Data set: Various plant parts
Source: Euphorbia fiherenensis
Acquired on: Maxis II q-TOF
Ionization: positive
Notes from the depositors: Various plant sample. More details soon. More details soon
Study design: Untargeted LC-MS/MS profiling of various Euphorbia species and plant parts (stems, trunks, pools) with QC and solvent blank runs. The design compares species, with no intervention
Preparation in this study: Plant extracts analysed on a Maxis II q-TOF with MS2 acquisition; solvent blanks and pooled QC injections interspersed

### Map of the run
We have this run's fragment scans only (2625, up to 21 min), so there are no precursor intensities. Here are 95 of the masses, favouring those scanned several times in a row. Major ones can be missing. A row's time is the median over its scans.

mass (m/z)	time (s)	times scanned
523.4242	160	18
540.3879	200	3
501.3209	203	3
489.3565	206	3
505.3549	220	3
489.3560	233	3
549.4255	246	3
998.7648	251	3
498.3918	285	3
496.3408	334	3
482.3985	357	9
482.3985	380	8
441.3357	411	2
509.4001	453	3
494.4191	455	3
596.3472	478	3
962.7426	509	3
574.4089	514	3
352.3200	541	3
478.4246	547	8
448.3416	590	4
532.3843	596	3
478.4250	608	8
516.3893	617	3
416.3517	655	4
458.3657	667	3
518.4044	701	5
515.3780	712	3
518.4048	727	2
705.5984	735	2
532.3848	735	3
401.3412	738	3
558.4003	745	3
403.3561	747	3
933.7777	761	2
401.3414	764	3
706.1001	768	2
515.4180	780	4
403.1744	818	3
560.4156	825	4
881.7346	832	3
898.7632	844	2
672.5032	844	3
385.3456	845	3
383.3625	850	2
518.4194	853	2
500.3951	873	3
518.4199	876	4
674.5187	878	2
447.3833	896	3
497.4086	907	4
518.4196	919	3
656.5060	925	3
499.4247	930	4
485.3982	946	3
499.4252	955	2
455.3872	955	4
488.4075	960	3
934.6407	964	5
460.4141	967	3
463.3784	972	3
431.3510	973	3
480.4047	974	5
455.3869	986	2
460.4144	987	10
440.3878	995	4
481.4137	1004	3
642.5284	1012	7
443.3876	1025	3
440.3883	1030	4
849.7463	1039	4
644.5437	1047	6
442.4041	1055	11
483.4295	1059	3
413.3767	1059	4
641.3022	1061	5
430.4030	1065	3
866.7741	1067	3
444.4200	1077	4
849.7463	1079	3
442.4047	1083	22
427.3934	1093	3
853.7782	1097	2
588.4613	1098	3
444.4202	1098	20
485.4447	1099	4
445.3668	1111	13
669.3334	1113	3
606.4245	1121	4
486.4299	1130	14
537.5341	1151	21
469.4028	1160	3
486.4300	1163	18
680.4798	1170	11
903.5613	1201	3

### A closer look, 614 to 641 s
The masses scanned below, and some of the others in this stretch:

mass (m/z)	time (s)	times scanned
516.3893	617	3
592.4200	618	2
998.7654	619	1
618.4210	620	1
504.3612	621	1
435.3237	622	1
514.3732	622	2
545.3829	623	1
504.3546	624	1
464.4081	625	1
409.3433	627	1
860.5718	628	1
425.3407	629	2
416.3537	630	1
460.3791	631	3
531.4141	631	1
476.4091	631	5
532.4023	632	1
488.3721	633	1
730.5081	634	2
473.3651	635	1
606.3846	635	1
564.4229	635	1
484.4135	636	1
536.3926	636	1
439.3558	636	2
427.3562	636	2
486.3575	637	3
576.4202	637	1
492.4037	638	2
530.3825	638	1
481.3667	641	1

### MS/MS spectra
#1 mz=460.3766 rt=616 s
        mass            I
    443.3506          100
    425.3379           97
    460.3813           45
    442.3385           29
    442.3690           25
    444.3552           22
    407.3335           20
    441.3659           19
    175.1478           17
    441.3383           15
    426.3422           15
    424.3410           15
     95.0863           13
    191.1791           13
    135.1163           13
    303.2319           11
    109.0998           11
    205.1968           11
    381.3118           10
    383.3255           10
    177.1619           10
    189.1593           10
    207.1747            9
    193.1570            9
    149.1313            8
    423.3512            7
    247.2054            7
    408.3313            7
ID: Composition C29H50NO3+; not identified further.
Peak formulas, by exact mass: 95.0863: C7H11+ | 109.0998: C8H13+ | 175.1478: C13H19+ | 193.1570: C13H21O+ | 205.1968: C15H25+ | 207.1747: C14H23O+ | 247.2054: C17H27O+ | 303.2319: C20H31O2+ loss of C9H19NO | 381.3118: C27H41O+ | 383.3255: C27H43O+ loss of C2H7NO2 | 407.3335: C29H43O+ loss of 2 H2O + NH3 | 425.3379: C29H45O2+ loss of H2O + NH3 | 442.3690: C29H48NO2+ loss of H2O | 443.3506: C29H47O3+ loss of NH3 | 460.3813: precursor

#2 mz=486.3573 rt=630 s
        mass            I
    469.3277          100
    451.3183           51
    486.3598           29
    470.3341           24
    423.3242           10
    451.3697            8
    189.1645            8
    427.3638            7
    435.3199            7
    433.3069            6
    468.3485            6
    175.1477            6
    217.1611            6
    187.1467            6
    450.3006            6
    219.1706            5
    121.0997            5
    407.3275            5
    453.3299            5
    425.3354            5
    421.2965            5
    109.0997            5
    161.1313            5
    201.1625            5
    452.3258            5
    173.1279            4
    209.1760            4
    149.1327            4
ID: C30H48NO4+; most likely C30H44O4 as [M+NH4]+. No structure assigned.
Peak formulas, by exact mass: 109.0997: C8H13+ | 175.1477: C13H19+ | 187.1467: C14H19+ | 201.1625: C15H21+ | 407.3275: C29H43O+ loss of CH5NO3 | 423.3242: C29H43O2+ loss of CH5NO2 | 433.3069: C30H41O2+ loss of 2 H2O + NH3 | 451.3183: C30H43O3+ loss of H2O + NH3 | 468.3485: C30H46NO3+ loss of H2O | 469.3277: C30H45O4+ loss of NH3 | 486.3598: precursor

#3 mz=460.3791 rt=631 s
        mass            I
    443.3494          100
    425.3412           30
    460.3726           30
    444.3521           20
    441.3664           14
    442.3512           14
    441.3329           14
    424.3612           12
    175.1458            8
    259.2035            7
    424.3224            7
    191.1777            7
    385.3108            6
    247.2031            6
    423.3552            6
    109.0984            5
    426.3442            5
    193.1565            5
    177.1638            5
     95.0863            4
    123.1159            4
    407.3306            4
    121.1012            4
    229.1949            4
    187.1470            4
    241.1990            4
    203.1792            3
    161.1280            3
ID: C29H50NO3+; most likely C29H46O3 as [M+NH4]+. No structure assigned.
Peak formulas, by exact mass: 95.0863: C7H11+ | 175.1458: C13H19+ | 193.1565: C13H21O+ | 247.2031: C17H27O+ | 259.2035: C18H27O+ | 385.3108: C26H41O2+ loss of C3H9NO | 424.3612: C29H46NO+ loss of 2 H2O | 425.3412: C29H45O2+ loss of H2O + NH3 | 443.3494: C29H47O3+ loss of NH3 | 460.3726: precursor

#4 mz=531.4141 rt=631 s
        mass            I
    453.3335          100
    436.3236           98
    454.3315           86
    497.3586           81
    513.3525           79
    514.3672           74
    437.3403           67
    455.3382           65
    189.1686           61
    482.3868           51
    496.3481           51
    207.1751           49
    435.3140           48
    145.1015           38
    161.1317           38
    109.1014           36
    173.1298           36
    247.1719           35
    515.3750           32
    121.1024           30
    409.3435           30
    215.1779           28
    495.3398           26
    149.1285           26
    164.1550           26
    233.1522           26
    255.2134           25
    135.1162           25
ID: Ion formula probably C32H55N2O4+. This ion alone may not settle the call.
Peak formulas, by exact mass: 109.1014: C8H13+ | 145.1015: C11H13+ | 173.1298: C8H17N2O2+ | 207.1751: C14H23O+ | 215.1779: C16H23+ | 233.1522: C15H21O2+ | 436.3236: C29H42NO2+ | 453.3335: C30H45O3+ | 454.3315: C29H44NO3+

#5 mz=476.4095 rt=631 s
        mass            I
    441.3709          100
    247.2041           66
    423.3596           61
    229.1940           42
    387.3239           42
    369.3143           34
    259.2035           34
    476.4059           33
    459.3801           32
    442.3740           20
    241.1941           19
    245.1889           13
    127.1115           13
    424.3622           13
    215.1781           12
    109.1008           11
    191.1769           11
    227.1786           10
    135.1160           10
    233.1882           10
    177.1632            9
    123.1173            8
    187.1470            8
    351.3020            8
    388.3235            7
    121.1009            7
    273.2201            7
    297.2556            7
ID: C30H54NO3+; most likely C30H50O3 as [M+NH4]+. No structure assigned.
Peak formulas, by exact mass: 109.1008: C8H13+ | 127.1115: C8H15O+ | 187.1470: C14H19+ | 215.1781: C16H23+ | 227.1786: C17H23+ | 229.1940: C17H25+ | 233.1882: C16H25O+ | 241.1941: C18H25+ | 245.1889: C17H25O+ | 247.2041: C17H27O+ | 259.2035: C18H27O+ | 273.2201: C19H29O+ | 387.3239: C26H43O2+ loss of C4H11NO | 388.3235: C25H42NO2+ loss of C5H12O | 423.3596: C30H47O+ loss of 2 H2O + NH3 | 441.3709: C30H49O2+ loss of H2O + NH3 | 459.3801: C30H51O3+ loss of NH3 | 476.4059: precursor

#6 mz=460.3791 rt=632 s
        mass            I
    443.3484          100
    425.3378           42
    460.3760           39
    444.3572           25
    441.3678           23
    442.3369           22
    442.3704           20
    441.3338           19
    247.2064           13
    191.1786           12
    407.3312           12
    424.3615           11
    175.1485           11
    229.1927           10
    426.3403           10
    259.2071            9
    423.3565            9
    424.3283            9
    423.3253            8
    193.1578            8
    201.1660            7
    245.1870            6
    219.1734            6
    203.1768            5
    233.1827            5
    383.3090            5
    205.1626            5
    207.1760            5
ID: Ion formula probably C29H50NO3+. This ion alone may not settle the call.
Peak formulas, by exact mass: 175.1485: C13H19+ | 193.1578: C13H21O+ | 207.1760: C14H23O+ | 219.1734: C15H23O+ | 229.1927: C17H25+ | 245.1870: C17H25O+ | 247.2064: C17H27O+ | 259.2071: C18H27O+ | 407.3312: C29H43O+ loss of 2 H2O + NH3 | 424.3615: C29H46NO+ loss of 2 H2O | 425.3378: C29H45O2+ loss of H2O + NH3 | 442.3704: C29H48NO2+ loss of H2O | 443.3484: C29H47O3+ loss of NH3 | 460.3760: precursor

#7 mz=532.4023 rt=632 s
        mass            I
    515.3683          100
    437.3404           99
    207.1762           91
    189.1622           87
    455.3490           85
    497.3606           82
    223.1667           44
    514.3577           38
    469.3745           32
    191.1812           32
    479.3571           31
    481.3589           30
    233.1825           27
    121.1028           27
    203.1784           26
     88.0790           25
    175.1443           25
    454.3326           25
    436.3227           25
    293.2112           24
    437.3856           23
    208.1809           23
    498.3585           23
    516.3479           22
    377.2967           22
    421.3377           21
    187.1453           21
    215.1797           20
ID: Ion formula probably C32H54NO5+. This scan alone may not settle the call.
Peak formulas, by exact mass: 207.1762: C14H23O+ | 215.1797: C16H23+ | 223.1667: C14H23O2+ | 293.2112: C18H29O3+ | 436.3227: C29H42NO2+ | 437.3404: C30H45O2+ | 454.3326: C29H44NO3+ | 455.3490: C30H47O3+ loss of C2H7NO2 | 497.3606: C32H49O4+ loss of H2O + NH3 | 498.3585: C31H48NO4+ | 515.3683: C32H51O5+ loss of NH3

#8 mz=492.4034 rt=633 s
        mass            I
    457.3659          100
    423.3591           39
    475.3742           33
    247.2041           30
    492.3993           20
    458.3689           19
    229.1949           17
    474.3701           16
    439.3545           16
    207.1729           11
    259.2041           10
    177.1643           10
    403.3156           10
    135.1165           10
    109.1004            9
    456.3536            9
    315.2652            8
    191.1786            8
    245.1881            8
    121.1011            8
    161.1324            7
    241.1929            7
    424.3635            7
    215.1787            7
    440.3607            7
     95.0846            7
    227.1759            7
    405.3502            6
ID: Composition C30H54NO4+; not identified further.
Peak formulas, by exact mass: 95.0846: C7H11+ | 109.1004: C8H13+ | 207.1729: C14H23O+ | 215.1787: C16H23+ | 229.1949: C17H25+ | 241.1929: C18H25+ | 245.1881: C17H25O+ | 247.2041: C17H27O+ | 259.2041: C18H27O+ | 315.2652: C22H35O+ loss of C8H19NO3 | 403.3156: C26H43O3+ loss of C4H11NO | 439.3545: C30H47O2+ loss of 2 H2O + NH3 | 457.3659: C30H49O3+ loss of H2O + NH3 | 475.3742: C30H51O4+ loss of NH3 | 492.3993: precursor

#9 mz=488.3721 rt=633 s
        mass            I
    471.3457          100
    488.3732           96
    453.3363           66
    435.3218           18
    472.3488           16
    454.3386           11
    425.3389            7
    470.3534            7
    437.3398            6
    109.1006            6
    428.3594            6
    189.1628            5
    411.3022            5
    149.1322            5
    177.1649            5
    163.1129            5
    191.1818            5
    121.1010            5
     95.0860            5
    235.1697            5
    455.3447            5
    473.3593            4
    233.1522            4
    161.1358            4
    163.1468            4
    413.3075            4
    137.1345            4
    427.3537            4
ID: C30H50NO4+; most likely C30H46O4 as [M+NH4]+. No structure assigned.
Peak formulas, by exact mass: 95.0860: C7H11+ | 109.1006: C8H13+ | 163.1129: C11H15O+ | 233.1522: C15H21O2+ | 235.1697: C15H23O2+ | 425.3389: C29H45O2+ loss of CH5NO2 | 427.3537: C29H47O2+ loss of CH3NO2 | 435.3218: C30H43O2+ loss of 2 H2O + NH3 | 453.3363: C30H45O3+ loss of H2O + NH3 | 471.3457: C30H47O4+ loss of NH3 | 488.3732: precursor

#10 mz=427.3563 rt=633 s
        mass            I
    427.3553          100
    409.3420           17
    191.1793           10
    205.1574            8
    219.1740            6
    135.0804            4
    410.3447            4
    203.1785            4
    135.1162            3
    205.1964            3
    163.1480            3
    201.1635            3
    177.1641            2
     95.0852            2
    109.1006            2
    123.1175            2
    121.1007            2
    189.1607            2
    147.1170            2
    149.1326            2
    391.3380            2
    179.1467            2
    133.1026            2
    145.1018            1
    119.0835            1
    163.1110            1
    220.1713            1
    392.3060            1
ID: C29H47O2+; most likely C29H46O2 as [M+H]+. No structure assigned. Class: Prenol lipids.
Peak formulas, by exact mass: 95.0852: C7H11+ | 109.1006: C8H13+ | 119.0835: C9H11+ | 133.1026: C10H13+ | 135.0804: C9H11O+ | 145.1018: C11H13+ | 147.1170: C11H15+ | 163.1110: C11H15O+ | 201.1635: C15H21+ | 205.1574: C14H21O+ | 205.1964: C15H25+ | 219.1740: C15H23O+ | 391.3380: C29H43+ loss of 2 H2O | 409.3420: C29H45O+ loss of H2O | 427.3553: precursor

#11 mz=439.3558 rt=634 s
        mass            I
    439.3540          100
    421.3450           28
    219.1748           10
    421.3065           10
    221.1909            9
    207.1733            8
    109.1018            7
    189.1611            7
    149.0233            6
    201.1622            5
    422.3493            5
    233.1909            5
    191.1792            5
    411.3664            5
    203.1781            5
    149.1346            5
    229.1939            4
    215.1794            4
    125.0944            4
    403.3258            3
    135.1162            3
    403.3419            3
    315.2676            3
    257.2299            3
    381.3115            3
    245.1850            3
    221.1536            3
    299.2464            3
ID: C30H47O2+; most likely C30H46O2 as [M+H]+. No structure assigned.
Peak formulas, by exact mass: 109.1018: C8H13+ | 125.0944: C8H13O+ | 201.1622: C15H21+ | 207.1733: C14H23O+ | 215.1794: C16H23+ | 219.1748: C15H23O+ | 221.1536: C14H21O2+ | 221.1909: C15H25O+ | 229.1939: C17H25+ | 233.1909: C16H25O+ | 315.2676: C22H35O+ loss of C8H12O | 381.3115: C27H41O+ loss of C3H6O | 421.3450: C30H45O+ loss of H2O | 439.3540: precursor

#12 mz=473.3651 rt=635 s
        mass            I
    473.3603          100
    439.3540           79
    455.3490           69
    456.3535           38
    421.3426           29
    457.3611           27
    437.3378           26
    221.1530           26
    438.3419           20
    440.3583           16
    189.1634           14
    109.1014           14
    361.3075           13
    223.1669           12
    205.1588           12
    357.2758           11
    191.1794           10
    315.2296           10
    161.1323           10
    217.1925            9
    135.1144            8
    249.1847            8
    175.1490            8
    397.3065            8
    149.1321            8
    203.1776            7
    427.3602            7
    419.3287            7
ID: C30H49O4+; most likely C30H48O4 as [M+H]+. No structure assigned. This scan alone may not settle the call.
Candidates for C30H48O4 [M+H]+, with the chance of each: Wilfolic acid C, CC1C(=O)C(O)CC2C1(C)CCC1C2(C)CCC2(C)C3CC(C)(C(=O)O)CCC3(C)CCC12C: 0.16 | something else: 0.84
Peak formulas, by exact mass: 109.1014: C8H13+ | 175.1490: C13H19+ | 205.1588: C14H21O+ | 217.1925: C16H25+ | 221.1530: C14H21O2+ | 223.1669: C14H23O2+ | 249.1847: C16H25O2+ | 315.2296: C21H31O2+ loss of C9H18O2 | 357.2758: C24H37O2+ loss of C6H12O2 | 361.3075: C24H41O2+ loss of C6H8O2 | 397.3065: C27H41O2+ loss of C3H8O2 | 419.3287: C30H43O+ loss of 3 H2O | 427.3602: C29H47O2+ loss of CH2O2 | 437.3378: C30H45O2+ loss of 2 H2O | 455.3490: C30H47O3+ loss of H2O | 473.3603: precursor

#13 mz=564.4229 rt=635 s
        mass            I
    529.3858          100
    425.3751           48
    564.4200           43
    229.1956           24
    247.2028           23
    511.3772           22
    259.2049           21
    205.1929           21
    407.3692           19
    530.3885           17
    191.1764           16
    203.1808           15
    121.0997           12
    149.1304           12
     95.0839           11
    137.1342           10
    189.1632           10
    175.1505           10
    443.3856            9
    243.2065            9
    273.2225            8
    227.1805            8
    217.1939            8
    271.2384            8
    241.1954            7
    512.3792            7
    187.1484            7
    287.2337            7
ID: C33H58NO6+; most likely C33H54O6 as [M+NH4]+. No structure assigned.
Peak formulas, by exact mass: 95.0839: C7H11+ | 187.1484: C14H19+ | 205.1929: C15H25+ | 217.1939: C16H25+ | 227.1805: C17H23+ | 229.1956: C17H25+ | 241.1954: C18H25+ | 247.2028: C17H27O+ | 259.2049: C18H27O+ | 271.2384: C20H31+ | 273.2225: C19H29O+ | 287.2337: C20H31O+ | 407.3692: C30H47+ | 425.3751: C30H49O+ loss of C3H9NO5 | 443.3856: C30H51O2+ loss of C3H7NO4 | 511.3772: C33H51O4+ loss of 2 H2O + NH3 | 529.3858: C33H53O5+ loss of H2O + NH3 | 564.4200: precursor

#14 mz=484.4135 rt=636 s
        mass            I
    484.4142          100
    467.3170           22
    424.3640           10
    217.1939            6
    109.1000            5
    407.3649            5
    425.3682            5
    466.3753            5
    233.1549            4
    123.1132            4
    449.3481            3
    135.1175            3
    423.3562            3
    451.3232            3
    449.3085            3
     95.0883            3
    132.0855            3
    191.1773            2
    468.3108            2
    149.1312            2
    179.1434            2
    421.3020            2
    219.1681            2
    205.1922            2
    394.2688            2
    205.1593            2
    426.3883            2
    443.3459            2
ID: Ion formula probably C32H54NO2+. This scan alone may not settle the call.

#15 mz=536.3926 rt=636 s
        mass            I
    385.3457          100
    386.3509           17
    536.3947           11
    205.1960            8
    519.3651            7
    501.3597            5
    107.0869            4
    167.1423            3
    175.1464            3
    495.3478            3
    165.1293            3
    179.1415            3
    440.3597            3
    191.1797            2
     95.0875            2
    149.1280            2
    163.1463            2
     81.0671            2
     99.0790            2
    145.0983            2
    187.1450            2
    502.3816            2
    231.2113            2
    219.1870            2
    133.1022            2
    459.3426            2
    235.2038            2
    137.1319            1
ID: Ion formula probably C31H54NO6+. This scan alone may not settle the call.
Peak formulas, by exact mass: 205.1960: C15H25+ | 385.3457: C27H45O+ loss of C4H9NO5 | 501.3597: C31H49O5+ loss of H2O + NH3 | 519.3651: C31H51O6+ loss of NH3 | 536.3947: precursor

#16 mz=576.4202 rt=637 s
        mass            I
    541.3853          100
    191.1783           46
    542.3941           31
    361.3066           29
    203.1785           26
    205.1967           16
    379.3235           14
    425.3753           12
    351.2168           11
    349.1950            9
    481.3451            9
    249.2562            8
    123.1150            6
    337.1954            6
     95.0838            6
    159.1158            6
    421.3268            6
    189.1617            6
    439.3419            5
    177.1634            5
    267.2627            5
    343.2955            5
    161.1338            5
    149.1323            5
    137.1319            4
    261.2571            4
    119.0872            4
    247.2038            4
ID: Formula candidates: C29H58N3O8+, score 0.12. Precursor loses H2O + NH3 to 541.3853.

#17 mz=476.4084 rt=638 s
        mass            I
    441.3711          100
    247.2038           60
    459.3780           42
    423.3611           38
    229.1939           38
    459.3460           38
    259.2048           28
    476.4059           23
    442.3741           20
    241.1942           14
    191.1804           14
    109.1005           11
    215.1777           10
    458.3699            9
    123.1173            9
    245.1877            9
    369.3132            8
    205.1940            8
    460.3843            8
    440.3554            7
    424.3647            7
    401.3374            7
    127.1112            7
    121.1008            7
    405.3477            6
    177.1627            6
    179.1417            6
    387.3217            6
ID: C30H54NO3+; most likely C30H50O3 as [M+NH4]+. No structure assigned.
Peak formulas, by exact mass: 109.1005: C8H13+ | 127.1112: C8H15O+ | 179.1417: C12H19O+ | 205.1940: C15H25+ | 215.1777: C16H23+ | 229.1939: C17H25+ | 241.1942: C18H25+ | 245.1877: C17H25O+ | 247.2038: C17H27O+ | 259.2048: C18H27O+ | 387.3217: C26H43O2+ loss of C4H11NO | 401.3374: C27H45O2+ loss of C3H9NO | 405.3477: C30H45+ | 423.3611: C30H47O+ loss of 2 H2O + NH3 | 441.3711: C30H49O2+ loss of H2O + NH3 | 459.3780: C30H51O3+ loss of NH3 | 476.4059: precursor

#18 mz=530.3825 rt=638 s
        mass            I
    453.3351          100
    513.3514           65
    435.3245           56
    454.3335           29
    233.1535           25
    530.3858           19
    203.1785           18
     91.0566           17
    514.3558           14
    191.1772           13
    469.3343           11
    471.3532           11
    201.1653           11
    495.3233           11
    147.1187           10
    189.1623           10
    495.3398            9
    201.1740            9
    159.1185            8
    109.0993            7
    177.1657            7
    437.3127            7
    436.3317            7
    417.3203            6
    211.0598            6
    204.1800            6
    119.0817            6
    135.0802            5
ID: Ion formula probably C32H52NO5+.
Peak formulas, by exact mass: 109.0993: C8H13+ | 135.0802: C9H11O+ | 201.1653: C15H21+ | 211.0598: C10H11O5+ | 233.1535: C15H21O2+ | 435.3245: C30H43O2+ | 453.3351: C30H45O3+ loss of C2H7NO2 | 454.3335: C29H44NO3+ loss of C3H8O2 | 469.3343: C30H45O4+ loss of C2H7NO | 513.3514: C32H49O5+ loss of NH3 | 530.3858: precursor

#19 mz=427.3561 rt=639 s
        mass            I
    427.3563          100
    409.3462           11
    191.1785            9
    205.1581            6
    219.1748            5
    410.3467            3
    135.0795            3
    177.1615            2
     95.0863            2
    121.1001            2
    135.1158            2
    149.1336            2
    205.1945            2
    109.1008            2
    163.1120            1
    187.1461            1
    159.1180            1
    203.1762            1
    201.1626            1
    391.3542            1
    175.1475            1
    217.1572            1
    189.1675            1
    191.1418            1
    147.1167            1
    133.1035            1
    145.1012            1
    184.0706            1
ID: C29H47O2+; most likely C29H46O2 as [M+H]+. No structure assigned. Class: Prenol lipids.
Peak formulas, by exact mass: 95.0863: C7H11+ | 109.1008: C8H13+ | 135.0795: C9H11O+ | 145.1012: C11H13+ | 147.1167: C11H15+ | 159.1180: C12H15+ | 163.1120: C11H15O+ | 175.1475: C13H19+ | 187.1461: C14H19+ | 191.1418: C13H19O+ | 201.1626: C15H21+ | 205.1581: C14H21O+ | 205.1945: C15H25+ | 217.1572: C15H21O+ | 219.1748: C15H23O+ | 409.3462: C29H45O+ loss of H2O | 427.3563: precursor

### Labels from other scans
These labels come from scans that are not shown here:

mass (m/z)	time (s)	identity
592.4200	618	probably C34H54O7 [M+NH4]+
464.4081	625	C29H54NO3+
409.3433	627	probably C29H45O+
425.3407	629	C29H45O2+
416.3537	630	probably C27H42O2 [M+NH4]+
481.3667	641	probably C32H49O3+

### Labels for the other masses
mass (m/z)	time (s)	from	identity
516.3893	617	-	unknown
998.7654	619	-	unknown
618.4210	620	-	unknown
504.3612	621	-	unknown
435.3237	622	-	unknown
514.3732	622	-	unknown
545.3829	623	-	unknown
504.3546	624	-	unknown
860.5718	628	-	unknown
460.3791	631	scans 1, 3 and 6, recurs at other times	probably C29H46O3 [M+NH4]+ (perhaps background, or a peak's tail)
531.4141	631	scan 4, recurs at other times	tentatively C32H55N2O4+ (perhaps background, or a peak's tail)
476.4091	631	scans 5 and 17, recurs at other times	probably C30H50O3 [M+NH4]+ (perhaps background, or a peak's tail)
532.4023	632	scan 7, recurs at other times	tentatively C32H54NO5+ (perhaps background, or a peak's tail)
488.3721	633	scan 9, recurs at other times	probably C30H46O4 [M+NH4]+ (perhaps background, or a peak's tail)
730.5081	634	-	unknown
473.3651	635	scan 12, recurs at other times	probably C30H48O4 [M+H]+ (perhaps background, or a peak's tail)
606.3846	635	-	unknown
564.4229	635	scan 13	probably C33H54O6 [M+NH4]+
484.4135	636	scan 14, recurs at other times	tentatively C32H54NO2+ (perhaps background, or a peak's tail)
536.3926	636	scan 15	tentatively C31H54NO6+
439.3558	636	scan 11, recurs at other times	probably C30H46O2 [M+H]+ (perhaps background, or a peak's tail)
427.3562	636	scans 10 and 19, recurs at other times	probably C29H46O2 [M+H]+ (perhaps background, or a peak's tail)
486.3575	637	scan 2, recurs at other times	probably C30H44O4 [M+NH4]+ (perhaps background, or a peak's tail)
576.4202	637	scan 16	unknown
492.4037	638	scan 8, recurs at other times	C30H54NO4+ (perhaps background, or a peak's tail)
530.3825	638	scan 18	tentatively C32H52NO5+